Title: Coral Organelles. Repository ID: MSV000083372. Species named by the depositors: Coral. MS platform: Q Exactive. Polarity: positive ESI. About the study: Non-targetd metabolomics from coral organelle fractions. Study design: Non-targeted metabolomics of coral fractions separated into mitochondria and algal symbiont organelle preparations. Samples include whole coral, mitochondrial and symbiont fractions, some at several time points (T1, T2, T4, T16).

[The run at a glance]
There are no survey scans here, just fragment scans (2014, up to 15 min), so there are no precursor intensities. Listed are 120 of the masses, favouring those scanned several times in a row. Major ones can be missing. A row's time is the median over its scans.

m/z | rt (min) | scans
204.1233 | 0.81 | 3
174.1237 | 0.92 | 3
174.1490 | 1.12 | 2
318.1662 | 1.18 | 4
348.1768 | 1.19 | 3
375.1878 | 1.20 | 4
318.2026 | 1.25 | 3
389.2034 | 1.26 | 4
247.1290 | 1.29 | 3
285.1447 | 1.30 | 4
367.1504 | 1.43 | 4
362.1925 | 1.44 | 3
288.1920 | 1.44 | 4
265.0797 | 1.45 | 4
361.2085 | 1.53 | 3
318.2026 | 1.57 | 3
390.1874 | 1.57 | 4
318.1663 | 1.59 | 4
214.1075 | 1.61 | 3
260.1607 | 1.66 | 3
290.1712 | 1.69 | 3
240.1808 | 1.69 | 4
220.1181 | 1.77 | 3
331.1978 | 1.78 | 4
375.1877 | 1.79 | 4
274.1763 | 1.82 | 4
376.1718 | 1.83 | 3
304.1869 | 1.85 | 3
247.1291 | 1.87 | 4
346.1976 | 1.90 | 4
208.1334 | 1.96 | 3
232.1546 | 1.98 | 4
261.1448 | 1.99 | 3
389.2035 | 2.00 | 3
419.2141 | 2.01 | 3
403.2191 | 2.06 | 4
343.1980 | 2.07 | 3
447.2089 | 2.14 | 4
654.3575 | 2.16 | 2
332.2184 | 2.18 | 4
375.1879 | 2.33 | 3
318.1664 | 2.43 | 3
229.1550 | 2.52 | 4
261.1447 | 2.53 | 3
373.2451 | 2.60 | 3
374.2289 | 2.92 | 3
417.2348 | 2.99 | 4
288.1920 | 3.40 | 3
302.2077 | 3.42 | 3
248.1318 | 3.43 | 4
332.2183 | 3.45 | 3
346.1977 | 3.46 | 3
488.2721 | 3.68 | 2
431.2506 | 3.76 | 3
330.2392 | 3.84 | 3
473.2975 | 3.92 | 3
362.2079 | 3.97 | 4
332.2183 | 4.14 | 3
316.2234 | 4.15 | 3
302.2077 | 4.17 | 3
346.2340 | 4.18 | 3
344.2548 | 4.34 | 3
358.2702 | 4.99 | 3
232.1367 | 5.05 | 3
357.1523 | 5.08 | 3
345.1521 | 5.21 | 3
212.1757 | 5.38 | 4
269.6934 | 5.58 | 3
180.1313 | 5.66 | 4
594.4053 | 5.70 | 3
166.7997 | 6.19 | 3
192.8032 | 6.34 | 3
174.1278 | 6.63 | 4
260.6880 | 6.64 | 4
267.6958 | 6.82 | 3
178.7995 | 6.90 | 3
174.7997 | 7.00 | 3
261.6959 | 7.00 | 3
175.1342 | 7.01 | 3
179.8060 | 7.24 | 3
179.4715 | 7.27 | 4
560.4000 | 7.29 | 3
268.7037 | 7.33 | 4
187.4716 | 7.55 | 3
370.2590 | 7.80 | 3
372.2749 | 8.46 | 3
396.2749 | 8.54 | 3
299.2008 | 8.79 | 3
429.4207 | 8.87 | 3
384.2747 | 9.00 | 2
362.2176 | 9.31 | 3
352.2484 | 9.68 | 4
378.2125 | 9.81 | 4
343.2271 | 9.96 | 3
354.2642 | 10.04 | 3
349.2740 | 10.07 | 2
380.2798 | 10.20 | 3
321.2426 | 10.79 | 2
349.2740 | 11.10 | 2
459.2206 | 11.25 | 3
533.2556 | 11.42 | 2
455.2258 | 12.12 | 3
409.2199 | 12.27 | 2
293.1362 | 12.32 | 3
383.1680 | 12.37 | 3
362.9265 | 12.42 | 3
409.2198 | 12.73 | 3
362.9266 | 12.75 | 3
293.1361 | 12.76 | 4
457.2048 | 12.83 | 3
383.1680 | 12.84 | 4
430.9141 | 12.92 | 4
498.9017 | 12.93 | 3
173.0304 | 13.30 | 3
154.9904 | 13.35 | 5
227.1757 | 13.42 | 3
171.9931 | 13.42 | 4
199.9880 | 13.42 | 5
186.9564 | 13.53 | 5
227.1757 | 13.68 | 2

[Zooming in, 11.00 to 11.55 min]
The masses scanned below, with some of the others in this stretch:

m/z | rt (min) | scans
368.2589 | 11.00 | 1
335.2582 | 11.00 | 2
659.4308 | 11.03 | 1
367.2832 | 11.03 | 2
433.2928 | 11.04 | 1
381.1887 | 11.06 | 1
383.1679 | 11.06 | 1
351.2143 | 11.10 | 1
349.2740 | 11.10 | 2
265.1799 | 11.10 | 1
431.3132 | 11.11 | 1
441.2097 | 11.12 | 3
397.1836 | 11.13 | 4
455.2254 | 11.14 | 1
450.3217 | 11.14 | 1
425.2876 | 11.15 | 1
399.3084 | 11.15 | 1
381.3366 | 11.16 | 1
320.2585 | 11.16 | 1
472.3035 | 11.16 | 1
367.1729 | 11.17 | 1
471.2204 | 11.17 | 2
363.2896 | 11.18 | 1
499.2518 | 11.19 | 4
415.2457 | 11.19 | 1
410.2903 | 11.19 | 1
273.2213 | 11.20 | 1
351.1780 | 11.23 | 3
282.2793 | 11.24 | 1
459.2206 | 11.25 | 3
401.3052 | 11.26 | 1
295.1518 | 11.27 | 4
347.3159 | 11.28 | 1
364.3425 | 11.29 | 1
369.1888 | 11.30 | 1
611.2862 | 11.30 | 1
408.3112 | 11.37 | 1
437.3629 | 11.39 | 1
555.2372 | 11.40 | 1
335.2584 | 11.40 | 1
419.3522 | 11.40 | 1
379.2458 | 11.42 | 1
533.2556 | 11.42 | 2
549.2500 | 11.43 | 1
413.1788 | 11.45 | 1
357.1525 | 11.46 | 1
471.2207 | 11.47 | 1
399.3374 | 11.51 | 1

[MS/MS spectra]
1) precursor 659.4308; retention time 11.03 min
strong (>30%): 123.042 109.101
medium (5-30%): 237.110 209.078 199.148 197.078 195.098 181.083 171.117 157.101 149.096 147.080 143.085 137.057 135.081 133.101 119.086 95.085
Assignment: [M+H]+ of C42H58O6: Fucoxanthin, CC(=O)OC1CC(C)(C)C(=C=CC(C)=CC=CC(C)=CC=CC=C(C)C=CC=C(C)C(=O)CC23OC2(C)CC(O)CC3(C)C)C(C)(O)C1, or an isomer much like it. Likely class: Prenol lipids.
Peaks:
m/z 199.148 C15H19+
m/z 171.117 C13H15+
m/z 157.101 C12H13+
m/z 149.096 C10H13O+
m/z 147.080 C10H11O+
m/z 143.085 C11H11+
m/z 135.081 C9H11O+
m/z 133.101 C10H13+
m/z 119.086 C9H11+
m/z 109.101 C8H13+
m/z 95.085 C7H11+
Candidates for C42H58O6 [M+H]+, with the chance of each:
Fucoxanthin, CC(=O)OC1CC(C)(C)C(=C=CC(C)=CC=CC(C)=CC=CC=C(C)C=CC=C(C)C(=O)CC23OC2(C)CC(O)CC3(C)C)C(C)(O)C1 (25%)
not listed (75%)

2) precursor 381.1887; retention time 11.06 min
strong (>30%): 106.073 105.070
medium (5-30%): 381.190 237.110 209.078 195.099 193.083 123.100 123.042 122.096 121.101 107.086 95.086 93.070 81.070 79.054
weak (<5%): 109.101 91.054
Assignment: Likely formula C18H30O7 ([M+Na]+, ion C18H30NaO7+). This scan alone may not settle the call.
Peaks:
m/z 381.190 C18H30NaO7+ precursor
m/z 237.110 C11H18NaO4+
m/z 209.078 C9H14NaO4+
m/z 195.099 C9H16NaO3+
m/z 193.083 C9H14NaO3+
m/z 123.042 C5H8NaO2+
m/z 121.101 C9H13+
m/z 109.101 C8H13+
m/z 107.086 C8H11+
m/z 105.070 C8H9+
m/z 95.086 C7H11+
m/z 93.070 C7H9+
m/z 91.054 C7H7+
m/z 81.070 C6H9+
m/z 79.054 C6H7+

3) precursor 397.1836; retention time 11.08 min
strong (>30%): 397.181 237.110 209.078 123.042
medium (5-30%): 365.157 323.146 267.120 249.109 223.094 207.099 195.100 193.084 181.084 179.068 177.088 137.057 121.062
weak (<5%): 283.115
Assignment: Likely formula C18H30O8 ([M+Na]+, ion C18H30NaO8+).
Peaks:
m/z 397.181 C18H30NaO8+ precursor
m/z 365.157 C17H26NaO7+ loss of CH4O
m/z 323.146 C15H24NaO6+ loss of C3H6O2
m/z 283.115 C12H20NaO6+
m/z 267.120 C12H20NaO5+
m/z 249.109 C12H18NaO4+
m/z 237.110 C11H18NaO4+
m/z 223.094 C10H16NaO4+
m/z 209.078 C9H14NaO4+
m/z 207.099 C10H16NaO3+
m/z 195.100 C9H16NaO3+
m/z 193.084 C9H14NaO3+
m/z 181.084 C8H14NaO3+
m/z 179.068 C8H12NaO3+
m/z 177.088 C9H14NaO2+
m/z 137.057 C6H10NaO2+
m/z 123.042 C5H8NaO2+
m/z 121.062 C6H10NaO+

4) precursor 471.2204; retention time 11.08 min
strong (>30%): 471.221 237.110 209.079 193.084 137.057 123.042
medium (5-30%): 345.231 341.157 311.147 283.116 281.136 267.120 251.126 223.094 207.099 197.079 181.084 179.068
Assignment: Candidate ion formulas, none certain: C21H36NaO10+ 0.30. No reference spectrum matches.

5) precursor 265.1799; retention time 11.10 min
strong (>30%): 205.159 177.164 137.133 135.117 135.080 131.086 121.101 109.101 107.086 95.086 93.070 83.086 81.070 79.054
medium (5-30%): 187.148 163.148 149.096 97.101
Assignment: Composition C16H25O3+; not identified further.
Peaks:
m/z 205.159 C14H21O+ loss of C2H4O2
m/z 187.148 C14H19+ loss of C2H6O3
m/z 177.164 C13H21+ loss of C3H4O3
m/z 163.148 C12H19+
m/z 149.096 C10H13O+
m/z 137.133 C10H17+
m/z 135.117 C10H15+
m/z 135.080 C9H11O+
m/z 131.086 C10H11+
m/z 121.101 C9H13+
m/z 109.101 C8H13+
m/z 107.086 C8H11+
m/z 97.101 C7H13+
m/z 95.086 C7H11+
m/z 93.070 C7H9+
m/z 83.086 C6H11+
m/z 81.070 C6H9+
m/z 79.054 C6H7+

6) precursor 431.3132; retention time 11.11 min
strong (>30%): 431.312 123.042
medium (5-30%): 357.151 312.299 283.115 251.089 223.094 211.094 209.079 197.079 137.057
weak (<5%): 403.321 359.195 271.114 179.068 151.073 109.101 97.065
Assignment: Tentative composition C25H44NaO4+.
Peaks:
m/z 431.312 C25H44NaO4+ precursor
m/z 223.094 C10H16NaO4+
m/z 211.094 C9H16NaO4+
m/z 209.079 C9H14NaO4+
m/z 197.079 C8H14NaO4+
m/z 179.068 C8H12NaO3+
m/z 151.073 C7H12NaO2+
m/z 137.057 C6H10NaO2+
m/z 123.042 C5H8NaO2+
m/z 109.101 C8H13+
m/z 97.065 C6H9O+

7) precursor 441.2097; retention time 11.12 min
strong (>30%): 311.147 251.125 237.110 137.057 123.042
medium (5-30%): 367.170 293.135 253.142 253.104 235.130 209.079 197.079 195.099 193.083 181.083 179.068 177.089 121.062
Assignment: Candidate ion formulas, none certain: C20H34NaO9+ 0.36. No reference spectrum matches.

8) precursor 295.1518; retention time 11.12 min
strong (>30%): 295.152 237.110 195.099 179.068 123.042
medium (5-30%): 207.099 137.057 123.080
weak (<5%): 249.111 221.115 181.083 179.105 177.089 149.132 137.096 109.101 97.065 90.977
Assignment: Likely formula C14H24O5 ([M+Na]+, ion C14H24NaO5+).
Peaks:
m/z 295.152 C14H24NaO5+ precursor
m/z 237.110 C11H18NaO4+ loss of C3H6O
m/z 207.099 C10H16NaO3+ loss of C4H8O2
m/z 195.099 C9H16NaO3+
m/z 179.068 C8H12NaO3+
m/z 137.057 C6H10NaO2+
m/z 123.080 C8H11O+
m/z 123.042 C5H8NaO2+

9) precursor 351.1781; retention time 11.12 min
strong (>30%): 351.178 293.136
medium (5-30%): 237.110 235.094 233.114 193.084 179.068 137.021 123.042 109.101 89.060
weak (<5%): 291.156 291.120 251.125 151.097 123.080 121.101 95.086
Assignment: Likely formula C17H28O6 ([M+Na]+, ion C17H28NaO6+).
Peaks:
m/z 351.178 C17H28NaO6+ precursor
m/z 293.136 C14H22NaO5+ loss of C3H6O
m/z 291.156 C15H24NaO4+ loss of C2H4O2
m/z 291.120 C14H20NaO5+ loss of C3H8O
m/z 251.125 C12H20NaO4+
m/z 237.110 C11H18NaO4+
m/z 235.094 C11H16NaO4+
m/z 233.114 C12H18NaO3+
m/z 193.084 C9H14NaO3+
m/z 179.068 C8H12NaO3+
m/z 151.097 C6H15O4+
m/z 137.021 C5H6NaO3+
m/z 123.080 C8H11O+
m/z 123.042 C5H8NaO2+
m/z 109.101 C8H13+
m/z 95.086 C7H11+
m/z 89.060 C4H9O2+

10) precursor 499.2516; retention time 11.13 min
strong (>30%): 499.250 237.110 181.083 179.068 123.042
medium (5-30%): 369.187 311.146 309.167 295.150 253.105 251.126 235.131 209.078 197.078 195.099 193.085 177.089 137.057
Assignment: Tentative composition C23H40NaO10+. This scan alone may not settle the call.
Peaks:
m/z 499.250 C23H40NaO10+ precursor
m/z 369.187 C17H30NaO7+
m/z 311.146 C14H24NaO6+
m/z 309.167 C15H26NaO5+
m/z 253.105 C11H18NaO5+
m/z 251.126 C12H20NaO4+
m/z 237.110 C11H18NaO4+
m/z 235.131 C12H20NaO3+
m/z 209.078 C9H14NaO4+
m/z 197.078 C8H14NaO4+
m/z 195.099 C9H16NaO3+
m/z 193.085 C9H14NaO3+
m/z 181.083 C8H14NaO3+
m/z 179.068 C8H12NaO3+
m/z 177.089 C9H14NaO2+
m/z 137.057 C6H10NaO2+
m/z 123.042 C5H8NaO2+

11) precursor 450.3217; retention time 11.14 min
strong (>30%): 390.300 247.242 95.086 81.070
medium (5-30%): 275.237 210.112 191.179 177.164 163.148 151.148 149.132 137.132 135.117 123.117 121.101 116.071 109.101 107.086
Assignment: Composition C26H44NO5+; not identified further.
Peaks:
m/z 390.300 C24H40NO3+ loss of C2H4O2
m/z 275.237 C19H31O+
m/z 247.242 C18H31+
m/z 210.112 C11H16NO3+
m/z 191.179 C14H23+
m/z 177.164 C13H21+
m/z 163.148 C12H19+
m/z 151.148 C11H19+
m/z 149.132 C11H17+
m/z 137.132 C10H17+
m/z 135.117 C10H15+
m/z 123.117 C9H15+
m/z 121.101 C9H13+
m/z 116.071 C5H10NO2+
m/z 109.101 C8H13+
m/z 107.086 C8H11+
m/z 95.086 C7H11+
m/z 81.070 C6H9+

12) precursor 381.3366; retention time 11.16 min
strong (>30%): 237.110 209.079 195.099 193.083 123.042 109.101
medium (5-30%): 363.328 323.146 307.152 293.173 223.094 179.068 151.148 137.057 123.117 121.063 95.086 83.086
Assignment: Composition C24H45O3+; not identified further. This scan alone may not settle the call.

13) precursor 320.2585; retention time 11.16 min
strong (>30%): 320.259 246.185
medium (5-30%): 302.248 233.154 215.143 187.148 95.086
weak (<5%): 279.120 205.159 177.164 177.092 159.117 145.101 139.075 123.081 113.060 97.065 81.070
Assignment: Likely formula C20H33NO2 ([M+H]+, ion C20H34NO2+).
Peaks:
m/z 320.259 C20H34NO2+ precursor
m/z 302.248 C20H32NO+ loss of H2O
m/z 246.185 C16H24NO+ loss of C4H10O
m/z 233.154 C15H21O2+ loss of C5H13N
m/z 205.159 C14H21O+
m/z 187.148 C14H19+
m/z 97.065 C6H9O+
m/z 95.086 C7H11+
m/z 81.070 C6H9+
Candidates for C20H33NO2 [M+H]+, with the chance of each:
C=C1CCCC2(C)CC3OC(=O)C(CNCCC(C)C)C3CC12 (in silico) (17%)
not listed (83%)

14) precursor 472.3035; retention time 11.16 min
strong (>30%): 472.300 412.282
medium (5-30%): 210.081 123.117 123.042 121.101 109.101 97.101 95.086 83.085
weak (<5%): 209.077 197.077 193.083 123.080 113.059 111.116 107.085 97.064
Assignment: Losses from the precursor: C2H4O2 to 412.282. Small ions: 123.117 C9H15+, 109.101 C8H13+, 107.085 C8H11+, 97.101 C7H13+, 97.064 C6H9O+, 95.086 C7H11+, 83.085 C6H11+. No confident formula. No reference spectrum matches.

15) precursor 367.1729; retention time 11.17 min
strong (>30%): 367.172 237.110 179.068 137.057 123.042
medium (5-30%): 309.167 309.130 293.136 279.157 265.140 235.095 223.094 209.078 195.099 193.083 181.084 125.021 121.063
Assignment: Likely formula C17H28O7 ([M+Na]+, ion C17H28NaO7+).
Peaks:
m/z 367.172 C17H28NaO7+ precursor
m/z 309.167 C15H26NaO5+ loss of C2H2O2
m/z 309.130 C14H22NaO6+ loss of C3H6O
m/z 293.136 C14H22NaO5+ loss of C3H6O2
m/z 279.157 C14H24NaO4+ loss of C3H4O3
m/z 237.110 C11H18NaO4+
m/z 235.095 C11H16NaO4+
m/z 223.094 C10H16NaO4+
m/z 209.078 C9H14NaO4+
m/z 195.099 C9H16NaO3+
m/z 193.083 C9H14NaO3+
m/z 181.084 C8H14NaO3+
m/z 179.068 C8H12NaO3+
m/z 137.057 C6H10NaO2+
m/z 125.021 C4H6NaO3+
m/z 123.042 C5H8NaO2+
m/z 121.063 C6H10NaO+

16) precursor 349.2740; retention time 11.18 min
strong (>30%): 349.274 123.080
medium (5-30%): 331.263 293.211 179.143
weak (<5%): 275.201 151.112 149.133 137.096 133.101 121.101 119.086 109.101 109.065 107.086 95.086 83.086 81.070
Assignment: Likely formula C22H36O3 ([M+H]+, ion C22H37O3+).
Peaks:
m/z 349.274 C22H37O3+ precursor
m/z 331.263 C22H35O2+ loss of H2O
m/z 293.211 C18H29O3+ loss of C4H8
m/z 275.201 C18H27O2+ loss of C4H10O
m/z 179.143 C12H19O+
m/z 151.112 C10H15O+
m/z 149.133 C11H17+
m/z 137.096 C9H13O+
m/z 133.101 C10H13+
m/z 123.080 C8H11O+
m/z 121.101 C9H13+
m/z 119.086 C9H11+
m/z 109.101 C8H13+
m/z 109.065 C7H9O+
m/z 107.086 C8H11+
m/z 95.086 C7H11+
m/z 83.086 C6H11+
m/z 81.070 C6H9+
Candidates for C22H36O3 [M+H]+, with the chance of each:
12,15-Epoxy-13,14-dimethyleicosa-10,12,14-trienoic acid, CCCCCc1oc(C=CCCCCCCCCC(=O)O)c(C)c1C (24%)
not listed (76%)

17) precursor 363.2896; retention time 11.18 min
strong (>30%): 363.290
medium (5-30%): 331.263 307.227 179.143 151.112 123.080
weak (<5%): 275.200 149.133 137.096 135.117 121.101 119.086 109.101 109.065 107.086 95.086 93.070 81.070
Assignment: Composition C23H39O3+; not identified further.
Peaks:
m/z 363.290 C23H39O3+ precursor
m/z 331.263 C22H35O2+ loss of CH4O
m/z 307.227 C19H31O3+ loss of C4H8
m/z 275.200 C18H27O2+ loss of C5H12O
m/z 179.143 C12H19O+
m/z 151.112 C10H15O+
m/z 149.133 C11H17+
m/z 137.096 C9H13O+
m/z 135.117 C10H15+
m/z 123.080 C8H11O+
m/z 121.101 C9H13+
m/z 119.086 C9H11+
m/z 109.101 C8H13+
m/z 109.065 C7H9O+
m/z 107.086 C8H11+
m/z 95.086 C7H11+
m/z 93.070 C7H9+
m/z 81.070 C6H9+

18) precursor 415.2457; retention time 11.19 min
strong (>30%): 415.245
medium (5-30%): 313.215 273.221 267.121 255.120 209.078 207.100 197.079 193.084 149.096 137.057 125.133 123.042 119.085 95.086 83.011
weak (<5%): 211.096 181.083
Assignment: Likely formula C23H36O5 ([M+Na]+, ion C23H36NaO5+).
Peaks:
m/z 415.245 C23H36NaO5+ precursor
m/z 313.215 C19H30NaO2+
m/z 273.221 C19H29O+
m/z 267.121 C12H20NaO5+
m/z 255.120 C11H20NaO5+
m/z 211.096 C11H15O4+
m/z 209.078 C9H14NaO4+
m/z 207.100 C10H16NaO3+
m/z 197.079 C8H14NaO4+
m/z 193.084 C9H14NaO3+
m/z 181.083 C8H14NaO3+
m/z 149.096 C10H13O+
m/z 137.057 C6H10NaO2+
m/z 125.133 C9H17+
m/z 123.042 C5H8NaO2+
m/z 119.085 C9H11+
m/z 95.086 C7H11+
m/z 83.011 C2H4NaO2+
Candidates for C23H36O5 [M+Na]+, with the chance of each:
CC=C1C2C(OC(C)=O)OC(OC(C)=O)C2CCC1C1(C)CCCC(C)(C)C1 (11%)
not listed (89%)

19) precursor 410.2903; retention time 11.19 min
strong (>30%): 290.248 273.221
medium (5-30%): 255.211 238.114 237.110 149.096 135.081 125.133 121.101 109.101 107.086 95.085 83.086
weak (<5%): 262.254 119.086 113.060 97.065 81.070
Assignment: Appears at about the same time as scan 18, and together they fit one molecule, C23H36O5, as [M+Na]+ there and [M+NH4]+ here. The ion is then C23H40NO5+.
Peaks:
m/z 290.248 C19H32NO+
m/z 273.221 C19H29O+
m/z 262.254 C18H32N+
m/z 149.096 C10H13O+
m/z 135.081 C9H11O+
m/z 125.133 C9H17+
m/z 121.101 C9H13+
m/z 109.101 C8H13+
m/z 107.086 C8H11+
m/z 95.085 C7H11+
m/z 83.086 C6H11+

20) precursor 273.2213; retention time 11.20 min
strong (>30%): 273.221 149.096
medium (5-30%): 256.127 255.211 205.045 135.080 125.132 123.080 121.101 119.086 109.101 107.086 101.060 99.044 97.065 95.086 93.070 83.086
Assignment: Composition C19H29O+; not identified further.
Peaks:
m/z 273.221 C19H29O+ precursor
m/z 255.211 C19H27+ loss of H2O
m/z 149.096 C10H13O+
m/z 135.080 C9H11O+
m/z 125.132 C9H17+
m/z 123.080 C8H11O+
m/z 121.101 C9H13+
m/z 119.086 C9H11+
m/z 109.101 C8H13+
m/z 107.086 C8H11+
m/z 97.065 C6H9O+
m/z 95.086 C7H11+
m/z 93.070 C7H9+
m/z 83.086 C6H11+

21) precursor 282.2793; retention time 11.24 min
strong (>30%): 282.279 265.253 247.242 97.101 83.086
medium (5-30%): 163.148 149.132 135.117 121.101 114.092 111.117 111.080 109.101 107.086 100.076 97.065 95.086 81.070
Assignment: [M+H]+ of FA 18:1 amide, C18H35NO; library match, given at the level the spectrum supports. Double-bond position and branching are not determined. Belongs to fatty acid amide.
Peaks:
m/z 282.279 C18H36NO+ precursor
m/z 265.253 C18H33O+ loss of NH3
m/z 247.242 C18H31+ loss of H2O + NH3
m/z 149.132 C11H17+
m/z 135.117 C10H15+
m/z 121.101 C9H13+
m/z 114.092 C6H12NO+
m/z 111.117 C8H15+
m/z 111.080 C7H11O+
m/z 109.101 C8H13+
m/z 107.086 C8H11+
m/z 100.076 C5H10NO+
m/z 97.101 C7H13+
m/z 97.065 C6H9O+
m/z 95.086 C7H11+
m/z 83.086 C6H11+
m/z 81.070 C6H9+

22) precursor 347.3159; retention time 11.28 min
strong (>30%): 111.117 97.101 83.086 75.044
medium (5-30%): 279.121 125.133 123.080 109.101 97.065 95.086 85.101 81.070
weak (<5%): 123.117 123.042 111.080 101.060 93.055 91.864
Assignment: Likely formula C20H42O4 ([M+H]+, ion C20H43O4+).
Peaks:
m/z 125.133 C9H17+
m/z 123.080 C8H11O+
m/z 111.117 C8H15+
m/z 109.101 C8H13+
m/z 101.060 C5H9O2+
m/z 97.101 C7H13+
m/z 97.065 C6H9O+
m/z 95.086 C7H11+
m/z 93.055 C3H9O3+
m/z 85.101 C6H13+
m/z 83.086 C6H11+
m/z 81.070 C6H9+
m/z 75.044 C3H7O2+
Candidates for C20H42O4 [M+H]+, with the chance of each:
3-(2-hydroxyheptadecoxy)propane-1,2-diol, CCCCCCCCCCCCCCCC(O)COCC(O)CO (9%)
1-O-(2R-methoxy-hexadecyl)-glycerol, CCCCCCCCCCCCCCC(COCC(O)CO)OC (3%)
not listed (88%)

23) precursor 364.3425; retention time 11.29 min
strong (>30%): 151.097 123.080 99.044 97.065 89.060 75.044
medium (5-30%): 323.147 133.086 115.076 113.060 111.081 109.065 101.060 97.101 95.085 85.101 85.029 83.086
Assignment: Appears at about the same time as scan 22, and together they fit one molecule, C20H42O4, as [M+H]+ there and [M+NH4]+ here. Tentatively 2-[2-(2-tetradecoxyethoxy)ethoxy]ethanol, CCCCCCCCCCCCCCOCCOCCOCCO or a related isomer (C20H42O4, [M+NH4]+). Likely class: Organooxygen compounds.
Peaks:
m/z 151.097 C6H15O4+
m/z 123.080 C8H11O+
m/z 115.076 C6H11O2+
m/z 113.060 C6H9O2+
m/z 111.081 C7H11O+
m/z 109.065 C7H9O+
m/z 101.060 C5H9O2+
m/z 99.044 C5H7O2+
m/z 97.101 C7H13+
m/z 97.065 C6H9O+
m/z 95.085 C7H11+
m/z 85.101 C6H13+
m/z 85.029 C4H5O2+
m/z 83.086 C6H11+
m/z 75.044 C3H7O2+
Candidates for C20H42O4 [M+NH4]+, with the chance of each:
2-[2-(2-tetradecoxyethoxy)ethoxy]ethanol, CCCCCCCCCCCCCCOCCOCCOCCO (33%)
not listed (67%)

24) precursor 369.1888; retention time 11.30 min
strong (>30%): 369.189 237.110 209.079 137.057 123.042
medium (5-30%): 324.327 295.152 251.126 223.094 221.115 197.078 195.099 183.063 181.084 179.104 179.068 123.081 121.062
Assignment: Likely formula C17H30O7 ([M+Na]+, ion C17H30NaO7+).
Peaks:
m/z 369.189 C17H30NaO7+ precursor
m/z 295.152 C14H24NaO5+ loss of C3H6O2
m/z 251.126 C12H20NaO4+
m/z 237.110 C11H18NaO4+
m/z 223.094 C10H16NaO4+
m/z 221.115 C11H18NaO3+
m/z 209.079 C9H14NaO4+
m/z 197.078 C8H14NaO4+
m/z 195.099 C9H16NaO3+
m/z 183.063 C7H12NaO4+
m/z 181.084 C8H14NaO3+
m/z 179.104 C9H16NaO2+
m/z 179.068 C8H12NaO3+
m/z 137.057 C6H10NaO2+
m/z 123.081 C8H11O+
m/z 123.042 C5H8NaO2+
m/z 121.062 C6H10NaO+

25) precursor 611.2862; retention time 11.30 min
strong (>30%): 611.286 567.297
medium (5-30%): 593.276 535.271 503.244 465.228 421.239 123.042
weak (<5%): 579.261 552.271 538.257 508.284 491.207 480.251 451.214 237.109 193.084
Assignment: Likely formula C35H38N4O6 ([M+H]+, ion C35H39N4O6+). Likely class: Tetrapyrroles and derivatives.
Peaks:
m/z 611.286 C35H39N4O6+ precursor
m/z 593.276 C35H37N4O5+ loss of H2O
m/z 567.297 C34H39N4O4+ loss of CO2
m/z 535.271 C33H35N4O3+ loss of C2H4O3
m/z 491.207 C30H27N4O3+
m/z 421.239 C28H29N4+
Candidates for C35H38N4O6 [M+H]+, with the chance of each:
CCC1c2cc3[nH]c4c(c3C)C(=O)C(C(=O)O)c4c3nc(cc4[nH]c(cc(n2)C1C)c(C(C)=O)c4C)C(C)C3CCC(=O)OC (19%)
CCC1c2cc3[nH]c4c(c3C)C(=O)C(C(=O)OC)c4c3nc(cc4[nH]c(cc(n2)C1C)c(C(C)=O)c4C)C(C)C3CCC(=O)O (4%)
not listed (77%)

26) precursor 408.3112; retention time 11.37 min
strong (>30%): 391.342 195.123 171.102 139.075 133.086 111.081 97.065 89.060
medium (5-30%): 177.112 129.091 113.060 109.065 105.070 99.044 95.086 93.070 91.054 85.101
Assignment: Tentative composition C24H42NO4+.
Peaks:
m/z 171.102 C9H15O3+
m/z 139.075 C8H11O2+
m/z 129.091 C7H13O2+
m/z 113.060 C6H9O2+
m/z 111.081 C7H11O+
m/z 109.065 C7H9O+
m/z 105.070 C8H9+
m/z 99.044 C5H7O2+
m/z 97.065 C6H9O+
m/z 95.086 C7H11+
m/z 93.070 C7H9+
m/z 91.054 C7H7+
m/z 85.101 C6H13+

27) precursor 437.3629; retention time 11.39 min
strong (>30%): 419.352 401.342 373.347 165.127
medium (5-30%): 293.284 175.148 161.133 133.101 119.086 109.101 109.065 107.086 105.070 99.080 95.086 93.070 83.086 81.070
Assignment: Composition C27H49O4+; not identified further.
Peaks:
m/z 419.352 C27H47O3+ loss of H2O
m/z 401.342 C27H45O2+ loss of 2 H2O
m/z 373.347 C26H45O+ loss of CH2O2 + H2O
m/z 293.284 C20H37O+
m/z 175.148 C13H19+
m/z 165.127 C11H17O+
m/z 161.133 C12H17+
m/z 133.101 C10H13+
m/z 119.086 C9H11+
m/z 109.101 C8H13+
m/z 109.065 C7H9O+
m/z 107.086 C8H11+
m/z 105.070 C8H9+
m/z 99.080 C6H11O+
m/z 95.086 C7H11+
m/z 93.070 C7H9+
m/z 83.086 C6H11+
m/z 81.070 C6H9+

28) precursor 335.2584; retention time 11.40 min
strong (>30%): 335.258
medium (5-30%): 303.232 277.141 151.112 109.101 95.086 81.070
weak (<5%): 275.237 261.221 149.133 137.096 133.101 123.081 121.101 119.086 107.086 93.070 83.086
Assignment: Composition C21H35O3+; not identified further.
Peaks:
m/z 335.258 C21H35O3+ precursor
m/z 303.232 C20H31O2+ loss of CH4O
m/z 275.237 C19H31O+ loss of C2H4O2
m/z 261.221 C18H29O+ loss of C3H6O2
m/z 151.112 C10H15O+
m/z 149.133 C11H17+
m/z 137.096 C9H13O+
m/z 133.101 C10H13+
m/z 123.081 C8H11O+
m/z 121.101 C9H13+
m/z 119.086 C9H11+
m/z 109.101 C8H13+
m/z 107.086 C8H11+
m/z 95.086 C7H11+
m/z 93.070 C7H9+
m/z 83.086 C6H11+
m/z 81.070 C6H9+

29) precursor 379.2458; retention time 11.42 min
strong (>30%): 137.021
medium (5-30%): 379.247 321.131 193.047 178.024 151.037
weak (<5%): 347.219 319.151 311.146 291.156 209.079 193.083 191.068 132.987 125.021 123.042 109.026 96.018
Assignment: Candidate ion formulas, none certain: C20H36NaO5+ 0.10. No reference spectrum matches.

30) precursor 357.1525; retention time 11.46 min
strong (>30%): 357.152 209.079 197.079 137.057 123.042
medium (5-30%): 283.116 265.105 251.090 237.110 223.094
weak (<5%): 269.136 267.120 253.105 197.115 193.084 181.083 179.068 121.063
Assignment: Likely formula C15H26O8 ([M+Na]+, ion C15H26NaO8+).
Peaks:
m/z 357.152 C15H26NaO8+ precursor
m/z 283.116 C12H20NaO6+ loss of C3H6O2
m/z 265.105 C12H18NaO5+ loss of C3H8O3
m/z 251.090 C11H16NaO5+
m/z 237.110 C11H18NaO4+
m/z 223.094 C10H16NaO4+
m/z 209.079 C9H14NaO4+
m/z 197.079 C8H14NaO4+
m/z 193.084 C9H14NaO3+
m/z 181.083 C8H14NaO3+
m/z 179.068 C8H12NaO3+
m/z 137.057 C6H10NaO2+
m/z 123.042 C5H8NaO2+
m/z 121.063 C6H10NaO+

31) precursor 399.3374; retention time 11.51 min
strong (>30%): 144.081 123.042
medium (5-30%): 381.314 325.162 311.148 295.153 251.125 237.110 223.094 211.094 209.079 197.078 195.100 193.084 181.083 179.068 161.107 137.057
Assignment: Tentatively N-Palmitoyltryptamine, CCCCCCCCCCCCCCCC(=O)NCCc1c[nH]c2ccccc12 or a related isomer (C26H42N2O, [M+H]+). Much of the strong signal is not assigned to this ion.

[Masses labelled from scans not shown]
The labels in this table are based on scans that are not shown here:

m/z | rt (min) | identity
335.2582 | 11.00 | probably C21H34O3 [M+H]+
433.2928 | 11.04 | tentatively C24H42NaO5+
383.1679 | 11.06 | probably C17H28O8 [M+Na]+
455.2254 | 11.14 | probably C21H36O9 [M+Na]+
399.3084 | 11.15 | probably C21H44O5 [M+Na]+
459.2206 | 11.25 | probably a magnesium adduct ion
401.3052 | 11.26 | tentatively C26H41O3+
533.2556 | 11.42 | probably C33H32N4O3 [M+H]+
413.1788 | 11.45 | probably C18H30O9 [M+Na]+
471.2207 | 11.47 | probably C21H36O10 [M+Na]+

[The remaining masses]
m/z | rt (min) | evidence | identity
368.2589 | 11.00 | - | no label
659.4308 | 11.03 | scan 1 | Fucoxanthin or an isomer, C42H58O6 [M+H]+
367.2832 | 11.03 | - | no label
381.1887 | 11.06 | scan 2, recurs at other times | probably C18H30O7 [M+Na]+ (perhaps background, or a peak's tail)
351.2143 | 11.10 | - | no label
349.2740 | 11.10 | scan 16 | probably C22H36O3 [M+H]+
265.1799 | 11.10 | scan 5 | C16H25O3+
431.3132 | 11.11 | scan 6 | tentatively C25H44NaO4+
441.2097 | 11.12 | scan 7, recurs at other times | no label (perhaps background, or a peak's tail)
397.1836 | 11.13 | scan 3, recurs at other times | probably C18H30O8 [M+Na]+ (perhaps background, or a peak's tail)
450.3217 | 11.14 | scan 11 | C26H44NO5+
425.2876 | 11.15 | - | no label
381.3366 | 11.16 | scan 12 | probably C24H45O3+
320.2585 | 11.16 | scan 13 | probably C20H33NO2 [M+H]+
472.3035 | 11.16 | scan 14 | no label
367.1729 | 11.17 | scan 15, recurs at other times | probably C17H28O7 [M+Na]+ (perhaps background, or a peak's tail)
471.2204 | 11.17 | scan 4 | no label
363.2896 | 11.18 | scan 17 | C23H39O3+
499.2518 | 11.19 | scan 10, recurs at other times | tentatively C23H40NaO10+ (perhaps background, or a peak's tail)
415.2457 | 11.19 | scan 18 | probably C23H36O5 [M+Na]+
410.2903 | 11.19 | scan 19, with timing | probably [M+NH4]+ of the molecule that gives 415.2457 (C23H36O5)
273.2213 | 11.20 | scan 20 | C19H29O+
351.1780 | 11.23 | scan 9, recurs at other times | probably C17H28O6 [M+Na]+ (perhaps background, or a peak's tail)
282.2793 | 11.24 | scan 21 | putatively FA 18:1 amide, C18H35NO [M+H]+, usually a lab contaminant
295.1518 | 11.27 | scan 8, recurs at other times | probably C14H24O5 [M+Na]+ (perhaps background, or a peak's tail)
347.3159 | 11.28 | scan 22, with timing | probably [M+H]+ of the molecule that gives 364.3425 (tentatively 2-[2-(2-tetradecoxyethoxy)ethoxy]ethanol or an isomer), usually a lab contaminant
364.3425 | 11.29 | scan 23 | tentatively 2-[2-(2-tetradecoxyethoxy)ethoxy]ethanol or an isomer, C20H42O4 [M+NH4]+, usually a lab contaminant
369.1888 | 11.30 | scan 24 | probably C17H30O7 [M+Na]+
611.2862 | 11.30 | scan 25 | probably C35H38N4O6 [M+H]+
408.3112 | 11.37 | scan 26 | tentatively C24H42NO4+
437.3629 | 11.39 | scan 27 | C27H49O4+
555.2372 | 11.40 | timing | probably [M+Na]+ of the molecule that gives 533.2556 (C33H32N4O3)
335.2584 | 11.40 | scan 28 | C21H35O3+
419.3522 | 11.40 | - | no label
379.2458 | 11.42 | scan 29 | no label
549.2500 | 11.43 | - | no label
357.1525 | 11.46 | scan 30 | probably C15H26O8 [M+Na]+
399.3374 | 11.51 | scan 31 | tentatively N-Palmitoyltryptamine or an isomer, C26H42N2O [M+H]+ (the spectrum may be mixed)

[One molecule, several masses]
- At 11.19 min, 2 masses probably come from one molecule, C23H36O5: 415.2457 [M+Na]+ and 410.2903 [M+NH4]+.
- At 11.29 min, 2 masses probably come from one molecule, tentatively 2-[2-(2-tetradecoxyethoxy)ethoxy]ethanol or an isomer (C20H42O4), usually a lab contaminant: 364.3425 [M+NH4]+ and 347.3159 [M+H]+.
- At 11.42 min, 2 masses probably come from one molecule, C33H32N4O3: 533.2556 [M+H]+ and 555.2372 [M+Na]+.